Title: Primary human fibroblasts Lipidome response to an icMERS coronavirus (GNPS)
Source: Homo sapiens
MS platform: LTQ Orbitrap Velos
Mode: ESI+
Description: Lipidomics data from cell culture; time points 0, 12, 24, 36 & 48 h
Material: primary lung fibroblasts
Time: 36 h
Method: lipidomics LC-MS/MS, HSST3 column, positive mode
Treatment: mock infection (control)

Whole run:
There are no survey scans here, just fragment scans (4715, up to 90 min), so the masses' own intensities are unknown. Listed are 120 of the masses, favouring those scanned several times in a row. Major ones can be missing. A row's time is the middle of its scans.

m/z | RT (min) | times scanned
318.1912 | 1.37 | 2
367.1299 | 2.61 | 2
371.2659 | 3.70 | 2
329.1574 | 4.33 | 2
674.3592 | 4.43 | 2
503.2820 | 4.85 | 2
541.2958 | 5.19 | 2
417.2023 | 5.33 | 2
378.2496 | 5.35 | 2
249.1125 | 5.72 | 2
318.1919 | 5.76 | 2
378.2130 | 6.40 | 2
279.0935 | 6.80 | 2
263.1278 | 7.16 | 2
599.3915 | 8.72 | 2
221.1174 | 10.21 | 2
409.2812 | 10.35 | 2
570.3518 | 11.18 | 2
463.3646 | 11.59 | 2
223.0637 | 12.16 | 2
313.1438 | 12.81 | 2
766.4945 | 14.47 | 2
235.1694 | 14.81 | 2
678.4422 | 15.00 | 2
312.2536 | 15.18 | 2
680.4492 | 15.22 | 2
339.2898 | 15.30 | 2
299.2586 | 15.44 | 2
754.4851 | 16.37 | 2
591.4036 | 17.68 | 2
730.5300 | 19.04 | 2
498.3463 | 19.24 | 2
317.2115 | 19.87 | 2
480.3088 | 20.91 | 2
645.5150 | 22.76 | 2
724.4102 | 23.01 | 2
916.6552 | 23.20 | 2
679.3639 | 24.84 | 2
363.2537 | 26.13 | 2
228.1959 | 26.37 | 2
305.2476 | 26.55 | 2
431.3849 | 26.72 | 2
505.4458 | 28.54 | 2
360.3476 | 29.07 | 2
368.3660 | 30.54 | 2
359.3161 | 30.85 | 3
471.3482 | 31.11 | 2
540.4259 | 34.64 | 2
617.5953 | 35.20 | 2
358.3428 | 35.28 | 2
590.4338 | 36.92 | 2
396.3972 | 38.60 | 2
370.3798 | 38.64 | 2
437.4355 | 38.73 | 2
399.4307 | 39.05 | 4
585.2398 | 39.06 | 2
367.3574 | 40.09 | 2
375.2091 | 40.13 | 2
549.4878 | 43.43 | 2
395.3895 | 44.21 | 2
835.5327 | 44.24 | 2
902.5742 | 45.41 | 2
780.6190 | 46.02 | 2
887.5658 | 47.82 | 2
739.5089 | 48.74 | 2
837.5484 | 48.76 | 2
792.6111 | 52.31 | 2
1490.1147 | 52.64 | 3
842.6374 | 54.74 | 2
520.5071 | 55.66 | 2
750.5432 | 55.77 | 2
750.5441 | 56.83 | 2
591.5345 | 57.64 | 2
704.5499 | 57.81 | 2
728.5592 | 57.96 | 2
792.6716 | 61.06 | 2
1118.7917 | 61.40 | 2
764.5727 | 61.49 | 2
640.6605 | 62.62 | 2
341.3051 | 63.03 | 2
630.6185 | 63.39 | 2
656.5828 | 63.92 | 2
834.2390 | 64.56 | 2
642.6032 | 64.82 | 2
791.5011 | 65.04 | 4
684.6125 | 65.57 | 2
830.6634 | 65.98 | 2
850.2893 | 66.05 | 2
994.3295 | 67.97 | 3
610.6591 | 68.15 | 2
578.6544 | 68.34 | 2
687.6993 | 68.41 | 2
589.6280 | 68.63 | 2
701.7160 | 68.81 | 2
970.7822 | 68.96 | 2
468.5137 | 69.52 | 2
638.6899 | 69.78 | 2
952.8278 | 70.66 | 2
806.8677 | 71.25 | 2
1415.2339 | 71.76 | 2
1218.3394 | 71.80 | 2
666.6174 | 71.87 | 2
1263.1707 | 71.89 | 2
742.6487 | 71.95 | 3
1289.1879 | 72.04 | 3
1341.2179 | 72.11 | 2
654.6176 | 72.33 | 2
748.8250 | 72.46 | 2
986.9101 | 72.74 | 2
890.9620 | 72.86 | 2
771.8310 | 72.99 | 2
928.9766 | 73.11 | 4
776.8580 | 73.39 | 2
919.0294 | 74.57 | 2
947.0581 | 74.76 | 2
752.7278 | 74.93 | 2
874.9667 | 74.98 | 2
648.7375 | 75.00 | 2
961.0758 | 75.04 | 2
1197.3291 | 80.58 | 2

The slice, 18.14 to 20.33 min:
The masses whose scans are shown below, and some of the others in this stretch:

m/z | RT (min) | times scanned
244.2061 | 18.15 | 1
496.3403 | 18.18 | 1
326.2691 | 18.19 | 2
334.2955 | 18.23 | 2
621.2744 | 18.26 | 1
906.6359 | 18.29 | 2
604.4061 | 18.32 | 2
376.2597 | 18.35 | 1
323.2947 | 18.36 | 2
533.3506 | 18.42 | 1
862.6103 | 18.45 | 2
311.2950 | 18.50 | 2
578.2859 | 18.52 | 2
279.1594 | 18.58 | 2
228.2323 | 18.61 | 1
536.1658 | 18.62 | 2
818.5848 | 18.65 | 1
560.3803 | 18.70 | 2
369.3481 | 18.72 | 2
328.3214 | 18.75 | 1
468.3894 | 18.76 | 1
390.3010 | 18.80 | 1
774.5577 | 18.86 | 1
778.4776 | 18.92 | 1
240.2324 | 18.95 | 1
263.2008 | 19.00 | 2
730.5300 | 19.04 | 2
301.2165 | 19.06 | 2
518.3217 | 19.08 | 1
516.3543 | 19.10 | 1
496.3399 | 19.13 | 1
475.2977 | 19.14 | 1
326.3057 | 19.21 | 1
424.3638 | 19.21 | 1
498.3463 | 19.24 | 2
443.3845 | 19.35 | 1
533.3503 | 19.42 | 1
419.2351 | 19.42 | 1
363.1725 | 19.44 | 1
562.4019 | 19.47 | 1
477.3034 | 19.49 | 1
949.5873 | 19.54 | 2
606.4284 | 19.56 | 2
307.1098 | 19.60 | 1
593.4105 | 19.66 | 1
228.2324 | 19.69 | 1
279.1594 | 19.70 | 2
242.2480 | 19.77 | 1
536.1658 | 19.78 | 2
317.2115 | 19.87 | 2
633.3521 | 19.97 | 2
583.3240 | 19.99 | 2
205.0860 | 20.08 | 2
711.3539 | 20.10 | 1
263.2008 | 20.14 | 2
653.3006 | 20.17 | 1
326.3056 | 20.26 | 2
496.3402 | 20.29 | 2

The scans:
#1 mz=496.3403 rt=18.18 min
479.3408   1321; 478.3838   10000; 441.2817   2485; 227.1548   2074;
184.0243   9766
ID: Best ion formula, uncertain: C24H51NO7P+.

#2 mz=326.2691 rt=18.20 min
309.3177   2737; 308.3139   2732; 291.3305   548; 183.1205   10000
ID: Best ion formula, uncertain: C19H36NO3+. A better scan would help confirm this. Some main peaks are unassigned, so the spectrum may be mixed.

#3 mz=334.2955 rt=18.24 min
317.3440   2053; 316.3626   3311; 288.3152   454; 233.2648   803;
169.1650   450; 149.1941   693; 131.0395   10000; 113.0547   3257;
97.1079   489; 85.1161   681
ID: Best ion formula, uncertain: C18H40NO4+. A better scan would help confirm this. Some main peaks are unassigned, so the spectrum may be mixed.

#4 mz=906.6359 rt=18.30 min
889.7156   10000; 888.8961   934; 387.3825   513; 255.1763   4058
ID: Best ion formula, uncertain: C44H92NO17+. A better scan would help confirm this. Some main peaks are unassigned, so the spectrum may be mixed.

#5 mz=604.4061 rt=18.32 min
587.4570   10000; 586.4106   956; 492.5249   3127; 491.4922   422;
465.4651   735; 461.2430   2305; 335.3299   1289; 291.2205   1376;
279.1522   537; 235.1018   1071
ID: Best ion formula, uncertain: C31H58NO10+. A better scan would help confirm this. Some main peaks are unassigned, so the spectrum may be mixed.

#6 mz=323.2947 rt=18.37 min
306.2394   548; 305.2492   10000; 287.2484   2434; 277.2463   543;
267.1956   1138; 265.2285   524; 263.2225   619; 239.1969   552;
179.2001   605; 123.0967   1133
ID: Ion formula C21H39O2+; adduct and structure open. A better scan would help confirm this. Some main peaks are unassigned, so the spectrum may be mixed.

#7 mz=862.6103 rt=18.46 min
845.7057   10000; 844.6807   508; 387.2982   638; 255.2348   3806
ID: Best ion formula, uncertain: C42H88NO16+. A better scan would help confirm this. Some main peaks are unassigned, so the spectrum may be mixed.

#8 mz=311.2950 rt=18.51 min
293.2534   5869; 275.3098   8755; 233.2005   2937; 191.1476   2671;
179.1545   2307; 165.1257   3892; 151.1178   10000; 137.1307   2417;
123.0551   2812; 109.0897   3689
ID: Best ion formula, uncertain: C20H39O2+. Some main peaks are unassigned, so the spectrum may be mixed.

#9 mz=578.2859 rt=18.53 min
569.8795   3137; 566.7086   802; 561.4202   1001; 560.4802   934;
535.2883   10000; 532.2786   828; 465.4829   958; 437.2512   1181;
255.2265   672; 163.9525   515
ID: Ion formula C28H46NNaO8P+; adduct and structure open. A better scan would help confirm this. Some main peaks are unassigned, so the spectrum may be mixed.

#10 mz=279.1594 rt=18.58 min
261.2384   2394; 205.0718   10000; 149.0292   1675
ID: Ion formula C16H23O4+; adduct and structure open. A better scan would help confirm this. Some main peaks are unassigned, so the spectrum may be mixed.

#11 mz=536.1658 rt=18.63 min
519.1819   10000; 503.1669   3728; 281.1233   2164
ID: Likely siloxane background ion. A better scan would help confirm this.

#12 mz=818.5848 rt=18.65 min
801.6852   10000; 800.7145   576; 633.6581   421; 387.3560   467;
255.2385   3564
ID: Best ion formula, uncertain: C40H84NO15+. A better scan would help confirm this. Some main peaks are unassigned, so the spectrum may be mixed.

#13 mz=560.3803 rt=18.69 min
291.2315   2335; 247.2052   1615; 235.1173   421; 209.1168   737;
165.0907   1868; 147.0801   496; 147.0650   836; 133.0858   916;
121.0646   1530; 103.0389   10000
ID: Tentatively CCCCCCCCCc1ccc(OCCOCCOCCOCCOCCOCCOCC(=O)O)cc1 or a related isomer (C29H50O9, [M+NH4]+).
Peak formulas, by exact mass:
- m/z 103.0389 C4H7O3+
- m/z 121.0646 C8H9O+
- m/z 133.0858 C6H13O3+
- m/z 147.0650 C6H11O4+
- m/z 147.0801 C10H11O+
- m/z 165.0907 C10H13O2+
- m/z 209.1168 C12H17O3+
- m/z 235.1173 C10H19O6+
- m/z 247.2052 C17H27O+
- m/z 291.2315 C19H31O2+
Candidates for C29H50O9 [M+NH4]+, with the chance of each:
- CCCCCCCCCc1ccc(OCCOCCOCCOCCOCCOCCOCC(=O)O)cc1 0.13
- CCC(C)CCC(CC)c1ccc(OCCOCCOCCOCCOCCOCCOCC(=O)O)cc1 0.06
- not listed 0.81

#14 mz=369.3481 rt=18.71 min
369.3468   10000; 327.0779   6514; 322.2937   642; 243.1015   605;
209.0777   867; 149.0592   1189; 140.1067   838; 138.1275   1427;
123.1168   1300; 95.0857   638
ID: Best ion formula, uncertain: C22H45N2O2+. This ion alone may not settle the call.

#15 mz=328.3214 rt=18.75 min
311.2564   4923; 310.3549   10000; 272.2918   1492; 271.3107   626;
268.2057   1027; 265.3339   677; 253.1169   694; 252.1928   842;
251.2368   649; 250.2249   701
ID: Best ion formula, uncertain: C20H42NO2+.

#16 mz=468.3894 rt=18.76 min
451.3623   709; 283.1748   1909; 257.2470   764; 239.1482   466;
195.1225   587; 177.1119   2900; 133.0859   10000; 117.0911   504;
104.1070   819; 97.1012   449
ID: Tentatively Hexaethylene glycol monododecyl ether, CCCCCCCCCCCCOCCOCCOCCOCCOCCOCCO or a related isomer (C24H50O7, [M+NH4]+). Class: Organooxygen compounds.
Peak formulas, by exact mass:
- m/z 97.1012 C7H13+
- m/z 117.0911 C6H13O2+
- m/z 195.1225 C8H19O5+
- m/z 239.1482 C10H23O6+
- m/z 257.2470 C16H33O2+
- m/z 283.1748 C12H27O7+
- m/z 451.3623 C24H51O7+ (NH3 lost)
Candidates for C24H50O7 [M+NH4]+, with the chance of each:
- Hexaethylene glycol monododecyl ether, CCCCCCCCCCCCOCCOCCOCCOCCOCCOCCO 0.43
- not listed 0.57

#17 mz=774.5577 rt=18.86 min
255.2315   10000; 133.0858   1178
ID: Tentatively CCCCCCCCCCCCCC(=O)OCCOCCOCCOCCOCCOCCOCCOCCOCCOCCOCCOCCO or a related isomer (C38H76O14, [M+NH4]+).
Peak formulas, by exact mass:
- m/z 133.0858 C6H13O3+
- m/z 255.2315 C16H31O2+
Candidates for C38H76O14 [M+NH4]+, with the chance of each:
- CCCCCCCCCCCCCC(=O)OCCOCCOCCOCCOCCOCCOCCOCCOCCOCCOCCOCCO 0.32
- not listed 0.68

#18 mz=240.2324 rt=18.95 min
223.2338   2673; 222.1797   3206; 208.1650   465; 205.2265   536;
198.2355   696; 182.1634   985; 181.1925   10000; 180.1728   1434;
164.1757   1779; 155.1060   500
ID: Ion formula C15H30NO+; adduct and structure open. A better scan would help confirm this. Some main peaks are unassigned, so the spectrum may be mixed.

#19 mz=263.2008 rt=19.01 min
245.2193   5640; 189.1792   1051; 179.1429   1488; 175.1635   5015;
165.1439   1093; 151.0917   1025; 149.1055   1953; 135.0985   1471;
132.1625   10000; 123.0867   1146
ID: Ion formula C17H27O2+; adduct and structure open. A better scan would help confirm this. Some main peaks are unassigned, so the spectrum may be mixed.

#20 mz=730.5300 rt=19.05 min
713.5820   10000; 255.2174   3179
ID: Ion formula C36H76NO13+; adduct and structure open. A better scan would help confirm this. Some main peaks are unassigned, so the spectrum may be mixed.

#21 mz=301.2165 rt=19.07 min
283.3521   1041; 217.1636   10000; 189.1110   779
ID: Ion formula C20H29O2+; adduct and structure open. A better scan would help confirm this. Some main peaks are unassigned, so the spectrum may be mixed.

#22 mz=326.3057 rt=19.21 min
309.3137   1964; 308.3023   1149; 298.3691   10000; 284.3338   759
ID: Ion formula C20H40NO2+; adduct and structure open. Some main peaks are unassigned, so the spectrum may be mixed.

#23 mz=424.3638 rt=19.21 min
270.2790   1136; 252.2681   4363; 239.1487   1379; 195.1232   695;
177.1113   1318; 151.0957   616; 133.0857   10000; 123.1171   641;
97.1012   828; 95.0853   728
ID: [M+NH4]+ of C22H46O6; probably Laureth-5, CCCCCCCCCCCCOCCOCCOCCOCCOCCO or a near isomer. Class: Organooxygen compounds.
Peak formulas, by exact mass:
- m/z 95.0853 C7H11+
- m/z 97.1012 C7H13+
- m/z 123.1171 C9H15+
- m/z 151.0957 C6H15O4+
- m/z 195.1232 C8H19O5+
- m/z 239.1487 C10H23O6+
Candidates for C22H46O6 [M+NH4]+, with the chance of each:
- Laureth-5, CCCCCCCCCCCCOCCOCCOCCOCCOCCO 0.46
- not listed 0.54

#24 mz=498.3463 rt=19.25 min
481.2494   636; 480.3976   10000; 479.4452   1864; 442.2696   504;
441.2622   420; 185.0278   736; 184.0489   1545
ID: Best ion formula, uncertain: C24H51NO7P+. What was isolated is the M+2 isotope of that ion.

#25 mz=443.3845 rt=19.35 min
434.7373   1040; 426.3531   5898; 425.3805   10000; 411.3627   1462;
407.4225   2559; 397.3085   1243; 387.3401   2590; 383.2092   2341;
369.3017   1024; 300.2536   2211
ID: Best ion formula, uncertain: C25H51N2O4+.

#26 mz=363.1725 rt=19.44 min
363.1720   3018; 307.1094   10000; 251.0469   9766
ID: Ion C20H28O4P+, likely [M+H]+ of C20H27O4P; structure open. Class: Organic phosphoric acids and derivatives.
Peak formulas, by exact mass:
- m/z 251.0469 C12H12O4P+
- m/z 307.1094 C16H20O4P+ (C4H8 lost)
- m/z 363.1720 C20H28O4P+ (precursor)
Candidates for C20H27O4P [M+H]+, with the chance of each:
- bis(4-tert-butylphenyl) hydrogen phosphate, CC(C)(C)c1ccc(OP(=O)(O)Oc2ccc(C(C)(C)C)cc2)cc1 0.28
- bis(2-tert-butylphenyl) hydrogen phosphate, CC(C)(C)c1ccccc1OP(=O)(O)Oc1ccccc1C(C)(C)C 0.08
- not listed 0.64

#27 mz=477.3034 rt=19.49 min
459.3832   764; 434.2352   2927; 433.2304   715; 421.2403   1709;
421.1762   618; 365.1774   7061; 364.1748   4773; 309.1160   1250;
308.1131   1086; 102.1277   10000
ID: Neutral losses: C4H8 to 421.2403. Low-mass fragments fit 102.1277 C6H16N+. Formula: undetermined. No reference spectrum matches.

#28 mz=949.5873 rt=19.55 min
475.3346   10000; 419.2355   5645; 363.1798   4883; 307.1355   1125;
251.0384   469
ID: Best ion formula, uncertain: C56H87O8P2+. A better scan would help confirm this.
Candidates for C28H43O4P [2M+H]+, with the chance of each:
- bis(2,4-ditert-butylphenyl) hydrogen phosphate, CC(C)(C)c1ccc(OP(=O)(O)Oc2ccc(C(C)(C)C)cc2C(C)(C)C)c(C(C)(C)C)c1 0.29
- bis(2,6-ditert-butylphenyl) hydrogen phosphate, CC(C)(C)c1cccc(C(C)(C)C)c1OP(=O)(O)Oc1c(C(C)(C)C)cccc1C(C)(C)C 0.03
- not listed 0.68

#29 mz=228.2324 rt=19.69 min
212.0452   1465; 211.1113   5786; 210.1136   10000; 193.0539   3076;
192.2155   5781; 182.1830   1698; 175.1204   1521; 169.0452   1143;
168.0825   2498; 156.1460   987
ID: Best ion formula, uncertain: C14H30NO+. Some main peaks are unassigned, so the spectrum may be mixed.

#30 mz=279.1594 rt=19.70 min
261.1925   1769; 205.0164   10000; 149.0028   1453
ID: Ion formula C16H23O4+; adduct and structure open. A better scan would help confirm this. Some main peaks are unassigned, so the spectrum may be mixed.

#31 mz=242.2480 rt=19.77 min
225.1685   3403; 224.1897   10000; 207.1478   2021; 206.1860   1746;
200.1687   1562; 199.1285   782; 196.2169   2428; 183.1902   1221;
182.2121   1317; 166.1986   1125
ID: Ion formula C15H32NO+; adduct and structure open. A better scan would help confirm this. Some main peaks are unassigned, so the spectrum may be mixed.

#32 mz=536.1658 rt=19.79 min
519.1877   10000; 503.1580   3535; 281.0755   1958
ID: Likely siloxane background ion. A better scan would help confirm this.

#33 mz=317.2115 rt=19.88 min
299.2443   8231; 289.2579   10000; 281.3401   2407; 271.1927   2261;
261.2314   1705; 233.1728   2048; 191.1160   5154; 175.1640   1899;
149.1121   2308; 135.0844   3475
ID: Ion formula C20H29O3+; adduct and structure open. A better scan would help confirm this. Some main peaks are unassigned, so the spectrum may be mixed.

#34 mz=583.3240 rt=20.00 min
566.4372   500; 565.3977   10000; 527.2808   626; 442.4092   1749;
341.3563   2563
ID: Best ion formula, uncertain: C32H48NaO8+. Some main peaks are unassigned, so the spectrum may be mixed.

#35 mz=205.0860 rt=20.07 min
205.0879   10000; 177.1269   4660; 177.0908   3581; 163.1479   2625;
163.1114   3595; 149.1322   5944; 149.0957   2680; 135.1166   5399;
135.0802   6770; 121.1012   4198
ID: Ion formula C12H13O3+; adduct and structure open.

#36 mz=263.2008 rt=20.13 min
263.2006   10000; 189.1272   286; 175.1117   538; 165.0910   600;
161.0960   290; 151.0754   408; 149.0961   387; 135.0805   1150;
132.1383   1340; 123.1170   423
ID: Ion C17H27O2+, likely [M+H]+ of C17H26O2; structure open.
Peak formulas, by exact mass:
- m/z 123.1170 C9H15+
- m/z 135.0805 C9H11O+
- m/z 149.0961 C10H13O+
- m/z 151.0754 C9H11O2+
- m/z 161.0960 C11H13O+
- m/z 165.0910 C10H13O2+ (C7H14 lost)
- m/z 175.1117 C12H15O+ (C5H12O lost)
- m/z 189.1272 C13H17O+ (C4H10O lost)
- m/z 263.2006 C17H27O2+ (precursor)

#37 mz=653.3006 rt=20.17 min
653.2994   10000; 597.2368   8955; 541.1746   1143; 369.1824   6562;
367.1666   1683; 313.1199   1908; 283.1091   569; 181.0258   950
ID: Best ion formula, uncertain: C33H51O9P2+.
Peak formulas, by exact mass:
- m/z 181.0258 C5H10O5P+
- m/z 283.1091 C14H20O4P+
- m/z 313.1199 C15H22O5P+
- m/z 369.1824 C19H30O5P+
- m/z 541.1746 C25H35O9P2+
- m/z 597.2368 C29H43O9P2+ (C4H8 lost)
- m/z 653.2994 C33H51O9P2+ (precursor)

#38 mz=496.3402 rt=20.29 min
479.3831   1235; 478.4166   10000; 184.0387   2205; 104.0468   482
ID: Best ion formula, uncertain: C24H51NO7P+. Some main peaks are unassigned, so the spectrum may be mixed.

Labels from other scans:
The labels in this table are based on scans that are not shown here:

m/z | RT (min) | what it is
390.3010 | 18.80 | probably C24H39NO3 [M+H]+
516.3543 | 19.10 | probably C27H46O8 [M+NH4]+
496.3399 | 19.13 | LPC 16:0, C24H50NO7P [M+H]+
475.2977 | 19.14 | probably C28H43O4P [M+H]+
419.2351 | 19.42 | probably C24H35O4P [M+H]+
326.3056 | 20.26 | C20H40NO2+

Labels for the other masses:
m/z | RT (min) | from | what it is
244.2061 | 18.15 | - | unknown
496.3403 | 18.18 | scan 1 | tentatively C24H51NO7P+
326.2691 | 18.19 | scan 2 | tentatively C19H36NO3+ (the spectrum may be mixed)
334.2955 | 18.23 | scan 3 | tentatively C18H40NO4+ (the spectrum may be mixed)
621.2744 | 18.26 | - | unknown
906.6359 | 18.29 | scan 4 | tentatively C44H92NO17+ (the spectrum may be mixed)
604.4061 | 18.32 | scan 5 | tentatively C31H58NO10+ (the spectrum may be mixed)
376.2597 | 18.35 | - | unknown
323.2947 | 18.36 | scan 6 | probably C21H39O2+ (the spectrum may be mixed)
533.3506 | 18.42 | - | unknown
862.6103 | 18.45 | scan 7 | tentatively C42H88NO16+ (the spectrum may be mixed)
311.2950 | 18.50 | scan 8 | tentatively C20H39O2+ (the spectrum may be mixed)
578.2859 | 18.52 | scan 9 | probably C28H46NNaO8P+ (the spectrum may be mixed)
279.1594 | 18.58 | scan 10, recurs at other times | probably C16H23O4+ (the spectrum may be mixed) (perhaps background, or a peak's tail)
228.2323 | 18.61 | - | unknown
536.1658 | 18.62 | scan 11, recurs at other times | probably a siloxane background ion (perhaps background, or a peak's tail)
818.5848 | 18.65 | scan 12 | tentatively C40H84NO15+ (the spectrum may be mixed)
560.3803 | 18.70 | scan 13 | tentatively CCCCCCCCCc1ccc(OCCOCCOCCOCCOCCOCCOCC(=O)O)cc1 or an isomer, C29H50O9 [M+NH4]+, usually a lab contaminant
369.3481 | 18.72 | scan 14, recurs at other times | tentatively C22H45N2O2+ (perhaps background, or a peak's tail)
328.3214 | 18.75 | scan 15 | tentatively C20H42NO2+
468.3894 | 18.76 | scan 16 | tentatively Hexaethylene glycol monododecyl ether or an isomer, C24H50O7 [M+NH4]+, usually a lab contaminant
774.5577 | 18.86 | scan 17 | tentatively CCCCCCCCCCCCCC(=O)OCCOCCOCCOCCOCCOCCOCCOCCOCCOCCOCCOCCO or an isomer, C38H76O14 [M+NH4]+, usually a lab contaminant
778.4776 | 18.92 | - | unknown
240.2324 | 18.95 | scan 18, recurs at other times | probably C15H30NO+ (the spectrum may be mixed) (perhaps background, or a peak's tail)
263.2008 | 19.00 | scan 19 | probably C17H27O2+ (the spectrum may be mixed)
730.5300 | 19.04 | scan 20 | probably C36H76NO13+ (the spectrum may be mixed)
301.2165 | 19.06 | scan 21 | probably C20H29O2+ (the spectrum may be mixed)
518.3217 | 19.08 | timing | probably [M+Na]+ of the molecule that gives 496.3399 (LPC 16:0)
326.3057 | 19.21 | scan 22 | probably C20H40NO2+ (the spectrum may be mixed)
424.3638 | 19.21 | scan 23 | likely Laureth-5 or an isomer, C22H46O6 [M+NH4]+, usually a lab contaminant
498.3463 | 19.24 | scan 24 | perhaps an isotope peak of C24H51NO7P+
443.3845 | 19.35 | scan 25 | tentatively C25H51N2O4+
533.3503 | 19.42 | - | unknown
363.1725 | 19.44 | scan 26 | probably C20H27O4P [M+H]+
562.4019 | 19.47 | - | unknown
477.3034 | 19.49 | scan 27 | unknown
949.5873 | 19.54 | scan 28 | tentatively C56H87O8P2+
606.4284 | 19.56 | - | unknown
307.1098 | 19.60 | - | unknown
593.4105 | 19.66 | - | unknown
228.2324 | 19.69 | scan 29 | tentatively C14H30NO+ (the spectrum may be mixed)
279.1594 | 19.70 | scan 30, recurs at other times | probably C16H23O4+ (the spectrum may be mixed) (perhaps background, or a peak's tail)
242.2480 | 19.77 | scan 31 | probably C15H32NO+ (the spectrum may be mixed)
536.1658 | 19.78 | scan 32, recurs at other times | probably a siloxane background ion (perhaps background, or a peak's tail)
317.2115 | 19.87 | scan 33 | probably C20H29O3+ (the spectrum may be mixed)
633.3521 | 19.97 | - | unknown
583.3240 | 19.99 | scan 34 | tentatively C32H48NaO8+ (the spectrum may be mixed)
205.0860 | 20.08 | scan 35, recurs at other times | probably C12H13O3+ (perhaps background, or a peak's tail)
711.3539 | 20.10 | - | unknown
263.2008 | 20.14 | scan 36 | probably C17H26O2 [M+H]+
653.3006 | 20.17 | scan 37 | tentatively C33H51O9P2+
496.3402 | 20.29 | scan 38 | tentatively C24H51NO7P+ (the spectrum may be mixed)

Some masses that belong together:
- At 19.13 min, 2 masses probably come from one molecule, LPC 16:0 (C24H50NO7P): 496.3399 [M+H]+ and 518.3217 [M+Na]+.